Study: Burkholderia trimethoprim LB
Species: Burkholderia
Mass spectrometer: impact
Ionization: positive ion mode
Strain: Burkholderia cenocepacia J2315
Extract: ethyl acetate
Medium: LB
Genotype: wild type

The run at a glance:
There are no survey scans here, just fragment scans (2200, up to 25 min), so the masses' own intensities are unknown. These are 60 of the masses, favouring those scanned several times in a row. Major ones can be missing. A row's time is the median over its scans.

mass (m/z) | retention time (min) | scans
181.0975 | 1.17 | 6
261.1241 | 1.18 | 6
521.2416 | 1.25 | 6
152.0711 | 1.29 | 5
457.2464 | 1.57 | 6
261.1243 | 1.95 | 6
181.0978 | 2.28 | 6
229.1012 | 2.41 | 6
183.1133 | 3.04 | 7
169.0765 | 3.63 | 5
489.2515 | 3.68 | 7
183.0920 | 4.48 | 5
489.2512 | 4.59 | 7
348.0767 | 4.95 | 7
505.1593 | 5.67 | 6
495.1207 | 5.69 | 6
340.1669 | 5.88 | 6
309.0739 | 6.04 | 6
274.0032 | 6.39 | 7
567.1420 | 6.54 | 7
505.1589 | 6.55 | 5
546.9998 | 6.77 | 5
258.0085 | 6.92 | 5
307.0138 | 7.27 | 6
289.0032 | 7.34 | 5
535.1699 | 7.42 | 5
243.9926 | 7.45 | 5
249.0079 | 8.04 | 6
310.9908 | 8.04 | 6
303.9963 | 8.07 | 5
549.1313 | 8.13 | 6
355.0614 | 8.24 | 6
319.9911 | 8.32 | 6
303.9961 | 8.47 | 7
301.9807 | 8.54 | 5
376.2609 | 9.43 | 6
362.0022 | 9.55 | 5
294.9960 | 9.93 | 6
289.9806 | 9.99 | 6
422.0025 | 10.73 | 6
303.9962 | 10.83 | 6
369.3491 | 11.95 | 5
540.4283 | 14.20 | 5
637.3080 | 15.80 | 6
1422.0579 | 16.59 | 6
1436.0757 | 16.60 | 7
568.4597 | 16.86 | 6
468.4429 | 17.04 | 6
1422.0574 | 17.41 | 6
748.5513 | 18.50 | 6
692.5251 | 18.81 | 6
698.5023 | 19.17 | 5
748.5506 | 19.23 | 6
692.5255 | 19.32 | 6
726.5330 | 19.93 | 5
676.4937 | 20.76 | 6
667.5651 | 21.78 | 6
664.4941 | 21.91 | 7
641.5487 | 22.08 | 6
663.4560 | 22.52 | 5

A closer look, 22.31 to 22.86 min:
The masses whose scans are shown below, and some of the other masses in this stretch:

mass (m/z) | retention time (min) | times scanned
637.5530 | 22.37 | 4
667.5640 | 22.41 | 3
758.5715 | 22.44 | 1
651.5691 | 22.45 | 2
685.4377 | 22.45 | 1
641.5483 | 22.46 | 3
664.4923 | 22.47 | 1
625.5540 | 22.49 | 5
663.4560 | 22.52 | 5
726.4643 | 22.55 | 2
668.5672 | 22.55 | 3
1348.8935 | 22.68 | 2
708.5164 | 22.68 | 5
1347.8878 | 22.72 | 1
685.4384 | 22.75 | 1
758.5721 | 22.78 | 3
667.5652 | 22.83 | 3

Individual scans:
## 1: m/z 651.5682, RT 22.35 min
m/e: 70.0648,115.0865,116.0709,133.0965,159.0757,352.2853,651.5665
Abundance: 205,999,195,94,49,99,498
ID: Tentatively CCCCCCCCC=CCCCCCCCCCCCC(=O)OC(CCCCC)CCCCCC(=O)NC(CCCN)C(=O)O or a related isomer (C39H74N2O5, [M+H]+).
Assigned peaks: 70.0648 = C4H8N+; 115.0865 = C5H11N2O+; 116.0709 = C5H10NO2+; 133.0965 = C5H13N2O2+; 159.0757 = C6H11N2O3+; 352.2853 = C21H38NO3+; 651.5665 = precursor

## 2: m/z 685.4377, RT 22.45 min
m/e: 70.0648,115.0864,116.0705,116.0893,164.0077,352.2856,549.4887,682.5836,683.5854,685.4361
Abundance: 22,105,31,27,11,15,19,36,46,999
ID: Fragments with one fitting formula: 116.0705 C5H10NO2+, 115.0864 C5H11N2O+, 70.0648 C4H8N+. Commonly read as 70.0648 (proline immonium), though other structures fit. No formula scored well. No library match.

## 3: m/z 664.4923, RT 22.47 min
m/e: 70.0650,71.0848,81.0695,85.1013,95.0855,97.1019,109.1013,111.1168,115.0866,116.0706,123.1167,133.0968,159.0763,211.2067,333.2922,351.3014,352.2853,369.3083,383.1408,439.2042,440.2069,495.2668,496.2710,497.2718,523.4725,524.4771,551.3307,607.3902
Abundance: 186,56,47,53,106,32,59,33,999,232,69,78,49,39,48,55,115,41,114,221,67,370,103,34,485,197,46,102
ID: PE 30:0, C35H70NO8P, [M+H]+; phosphatidylethanolamine by its class-specific fragments.
Assigned peaks: 70.0650 = C4H8N+; 71.0848 = C5H11+; 81.0695 = C6H9+; 85.1013 = C6H13+; 95.0855 = C7H11+; 109.1013 = C8H13+; 116.0706 = C5H10NO2+; 123.1167 = C9H15+; 351.3014 = C19H44O3P+; 352.2853 = C21H38NO3+; 523.4725 = C33H63O4+

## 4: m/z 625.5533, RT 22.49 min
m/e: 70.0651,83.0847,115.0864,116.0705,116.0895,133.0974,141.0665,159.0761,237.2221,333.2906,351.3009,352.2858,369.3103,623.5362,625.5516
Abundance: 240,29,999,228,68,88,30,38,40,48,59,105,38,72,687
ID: Tentatively CCCCCCCCCCCCCCCC(=O)OC(CCCCCCCCCCCCC)CC(=O)NC(CCCN)C(=O)O or a related isomer (C37H72N2O5, [M+H]+). Likely class: Carboxylic acids and derivatives.
Candidates for C37H72N2O5 [M+H]+, with the chance of each: CCCCCCCCCCCCCCCC(=O)OC(CCCCCCCCCCCCC)CC(=O)NC(CCCN)C(=O)O: 42%; CCCCCCCCCCCCCCCC(=O)OC(CCCCCCCC)CCCCCCC(=O)NC(CCCN)C(=O)O: 4%; other: 54%
Assigned peaks: 70.0651 = C4H8N+; 115.0864 = C5H11N2O+; 116.0705 = C5H10NO2+; 133.0974 = C5H13N2O2+; 333.2906 = C21H37N2O+; 351.3009 = C21H39N2O2+; 625.5516 = precursor

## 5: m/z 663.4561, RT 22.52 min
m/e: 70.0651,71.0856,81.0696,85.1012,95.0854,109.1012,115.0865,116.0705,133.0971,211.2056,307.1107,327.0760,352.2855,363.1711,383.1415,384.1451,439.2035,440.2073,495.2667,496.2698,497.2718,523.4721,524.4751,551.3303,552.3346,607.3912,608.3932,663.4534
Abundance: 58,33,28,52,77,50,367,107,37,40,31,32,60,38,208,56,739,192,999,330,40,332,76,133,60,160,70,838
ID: [M+H]+ of C42H63O4P; probably Tris(2,4-di-tert-butylphenyl)phosphate, CC(C)(C)c1ccc(OP(=O)(Oc2ccc(C(C)(C)C)cc2C(C)(C)C)Oc2ccc(C(C)(C)C)cc2C(C)(C)C)c(C(C)(C)C)c1 or a near isomer.
Candidates for C42H63O4P [M+H]+, with the chance of each: Tris(2,4-di-tert-butylphenyl)phosphate, CC(C)(C)c1ccc(OP(=O)(Oc2ccc(C(C)(C)C)cc2C(C)(C)C)Oc2ccc(C(C)(C)C)cc2C(C)(C)C)c(C(C)(C)C)c1: 25%; tris(2,5-ditert-butylphenyl) phosphate, CC(C)(C)c1ccc(C(C)(C)C)c(OP(=O)(Oc2cc(C(C)(C)C)ccc2C(C)(C)C)Oc2cc(C(C)(C)C)ccc2C(C)(C)C)c1: 4%; tris(3,5-ditert-butylphenyl) phosphate, CC(C)(C)c1cc(OP(=O)(Oc2cc(C(C)(C)C)cc(C(C)(C)C)c2)Oc2cc(C(C)(C)C)cc(C(C)(C)C)c2)cc(C(C)(C)C)c1: 4%; tris(3,4-ditert-butylphenyl) phosphate, CC(C)(C)c1ccc(OP(=O)(Oc2ccc(C(C)(C)C)c(C(C)(C)C)c2)Oc2ccc(C(C)(C)C)c(C(C)(C)C)c2)cc1C(C)(C)C: 3%; other: 64%
Assigned peaks: 85.1012 = C6H13+; 95.0854 = C7H11+; 109.1012 = C8H13+; 383.1415 = C22H24O4P+; 439.2035 = C26H32O4P+; 495.2667 = C30H40O4P+; 607.3912 = C38H56O4P+ loss of C4H8; 663.4534 = precursor

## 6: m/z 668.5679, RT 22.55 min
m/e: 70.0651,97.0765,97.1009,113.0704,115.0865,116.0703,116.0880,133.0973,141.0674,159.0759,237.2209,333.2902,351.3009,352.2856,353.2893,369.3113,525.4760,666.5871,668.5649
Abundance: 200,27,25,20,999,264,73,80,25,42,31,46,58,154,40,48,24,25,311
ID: C39H75N2O6+; most likely C39H74N2O6 as [M+H]+. No structure assigned. Likely class: Carboxylic acids and derivatives. The selected precursor is its M+1 isotope peak.

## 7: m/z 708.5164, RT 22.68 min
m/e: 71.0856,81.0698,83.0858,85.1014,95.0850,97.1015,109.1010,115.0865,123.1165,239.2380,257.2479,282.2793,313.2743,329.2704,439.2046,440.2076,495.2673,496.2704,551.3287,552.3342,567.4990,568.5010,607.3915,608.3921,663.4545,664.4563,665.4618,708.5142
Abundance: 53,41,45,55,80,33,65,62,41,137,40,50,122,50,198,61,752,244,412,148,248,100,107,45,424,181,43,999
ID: Best ion formula, uncertain: C37H75NO9P+. This scan alone may not settle the call.

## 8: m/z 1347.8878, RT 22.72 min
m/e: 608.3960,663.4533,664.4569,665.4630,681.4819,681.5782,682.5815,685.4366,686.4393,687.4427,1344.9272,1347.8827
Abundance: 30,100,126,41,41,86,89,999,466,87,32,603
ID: The ion is C84H126NaO8P2+. Another ion of the same compound would help confirm this. Much of the strong signal is not assigned to this ion.

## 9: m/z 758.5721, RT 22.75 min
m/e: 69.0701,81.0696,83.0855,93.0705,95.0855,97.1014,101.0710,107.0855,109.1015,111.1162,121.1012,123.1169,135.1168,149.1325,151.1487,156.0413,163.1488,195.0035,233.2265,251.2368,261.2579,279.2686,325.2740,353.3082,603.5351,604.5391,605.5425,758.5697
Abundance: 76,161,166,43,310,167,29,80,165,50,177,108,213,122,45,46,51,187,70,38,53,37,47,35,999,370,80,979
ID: The ion is C42H81NO8P+.
Assigned peaks: 69.0701 = C5H9+; 81.0696 = C6H9+; 83.0855 = C6H11+; 93.0705 = C7H9+; 95.0855 = C7H11+; 97.1014 = C7H13+; 107.0855 = C8H11+; 109.1015 = C8H13+; 111.1162 = C8H15+; 121.1012 = C9H13+; 123.1169 = C9H15+; 135.1168 = C10H15+; 149.1325 = C11H17+; 151.1487 = C11H19+; 156.0413 = C3H11NO4P+; 163.1488 = C12H19+; 233.2265 = C17H29+; 261.2579 = C19H33+; 325.2740 = C20H37O3+; 603.5351 = C39H71O4+; 758.5697 = precursor

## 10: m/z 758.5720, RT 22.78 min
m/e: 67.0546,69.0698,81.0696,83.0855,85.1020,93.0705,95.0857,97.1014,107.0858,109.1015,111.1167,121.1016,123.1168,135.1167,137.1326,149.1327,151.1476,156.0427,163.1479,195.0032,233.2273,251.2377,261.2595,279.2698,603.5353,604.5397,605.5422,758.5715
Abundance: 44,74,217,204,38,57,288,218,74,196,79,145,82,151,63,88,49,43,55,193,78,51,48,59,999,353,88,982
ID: Best ion formula, uncertain: C42H81NO8P+.
Assigned peaks: 67.0546 = C5H7+; 69.0698 = C5H9+; 81.0696 = C6H9+; 83.0855 = C6H11+; 93.0705 = C7H9+; 95.0857 = C7H11+; 97.1014 = C7H13+; 107.0858 = C8H11+; 109.1015 = C8H13+; 111.1167 = C8H15+; 121.1016 = C9H13+; 123.1168 = C9H15+; 135.1167 = C10H15+; 137.1326 = C10H17+; 149.1327 = C11H17+; 151.1476 = C11H19+; 156.0427 = C3H11NO4P+; 163.1479 = C12H19+; 603.5353 = C39H71O4+; 758.5715 = precursor

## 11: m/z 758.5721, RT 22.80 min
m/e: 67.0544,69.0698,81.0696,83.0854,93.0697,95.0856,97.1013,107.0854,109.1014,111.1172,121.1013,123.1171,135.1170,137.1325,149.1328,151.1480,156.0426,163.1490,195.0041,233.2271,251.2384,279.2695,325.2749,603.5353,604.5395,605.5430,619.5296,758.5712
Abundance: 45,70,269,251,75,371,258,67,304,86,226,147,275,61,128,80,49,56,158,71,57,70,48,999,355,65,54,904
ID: The ion is C42H81NO8P+.
Assigned peaks: 67.0544 = C5H7+; 69.0698 = C5H9+; 81.0696 = C6H9+; 83.0854 = C6H11+; 93.0697 = C7H9+; 95.0856 = C7H11+; 97.1013 = C7H13+; 107.0854 = C8H11+; 109.1014 = C8H13+; 111.1172 = C8H15+; 121.1013 = C9H13+; 123.1171 = C9H15+; 135.1170 = C10H15+; 137.1325 = C10H17+; 149.1328 = C11H17+; 151.1480 = C11H19+; 156.0426 = C3H11NO4P+; 195.0041 = C5H8O6P+; 603.5353 = C39H71O4+; 619.5296 = C39H71O5+; 758.5712 = precursor

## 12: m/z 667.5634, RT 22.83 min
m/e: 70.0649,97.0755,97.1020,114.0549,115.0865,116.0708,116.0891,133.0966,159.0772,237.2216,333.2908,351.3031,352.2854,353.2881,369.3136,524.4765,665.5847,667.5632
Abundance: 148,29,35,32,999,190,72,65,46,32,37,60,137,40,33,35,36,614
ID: C39H75N2O6+; most likely C39H74N2O6 as [M+H]+. No structure assigned. Likely class: Carboxylic acids and derivatives.
Candidates for C39H74N2O6 [M+H]+, with the chance of each: CCCCCCC=CCCCCCCCC(O)CC(=O)OC(CCCCCCCCCCCCC)CC(=O)NC(CCCN)C(=O)O (in silico): 11%; other: 89%
Assigned peaks: 70.0649 = C4H8N+; 115.0865 = C5H11N2O+; 116.0708 = C5H10NO2+; 133.0966 = C5H13N2O2+; 159.0772 = C6H11N2O3+; 351.3031 = C26H39+; 352.2854 = C21H38NO3+; 667.5632 = precursor

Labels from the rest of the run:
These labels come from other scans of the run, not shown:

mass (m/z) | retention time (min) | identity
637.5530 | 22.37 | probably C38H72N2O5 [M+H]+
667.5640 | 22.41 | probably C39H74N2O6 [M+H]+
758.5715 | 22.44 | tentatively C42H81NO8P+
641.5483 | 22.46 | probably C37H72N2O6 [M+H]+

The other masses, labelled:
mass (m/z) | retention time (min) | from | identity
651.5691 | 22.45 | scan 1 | tentatively CCCCCCCCC=CCCCCCCCCCCCC(=O)OC(CCCCC)CCCCCC(=O)NC(CCCN)C(=O)O or an isomer, C39H74N2O5 [M+H]+
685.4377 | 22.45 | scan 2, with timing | probably [M+Na]+ of the molecule that gives 663.4560 (likely Tris(2,4-di-tert-butylphenyl)phosphate or an isomer), usually a lab contaminant
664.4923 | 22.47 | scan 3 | PE 30:0, C35H70NO8P [M+H]+
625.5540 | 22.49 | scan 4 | tentatively CCCCCCCCCCCCCCCC(=O)OC(CCCCCCCCCCCCC)CC(=O)NC(CCCN)C(=O)O or an isomer, C37H72N2O5 [M+H]+
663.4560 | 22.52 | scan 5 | likely Tris(2,4-di-tert-butylphenyl)phosphate or an isomer, C42H63O4P [M+H]+, usually a lab contaminant
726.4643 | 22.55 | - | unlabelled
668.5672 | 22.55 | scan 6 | perhaps an isotope peak of C39H75N2O6+
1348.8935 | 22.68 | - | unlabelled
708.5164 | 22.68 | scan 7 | tentatively C37H75NO9P+
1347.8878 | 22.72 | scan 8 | probably C84H126NaO8P2+ (the spectrum may be mixed)
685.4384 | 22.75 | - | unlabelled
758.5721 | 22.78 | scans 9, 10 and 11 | C42H81NO8P+
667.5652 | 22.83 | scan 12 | probably C39H74N2O6 [M+H]+

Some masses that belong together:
- At 22.52 min, 2 masses probably come from one molecule, likely Tris(2,4-di-tert-butylphenyl)phosphate or an isomer (C42H63O4P), usually a lab contaminant: 663.4560 [M+H]+ and 685.4377 [M+Na]+.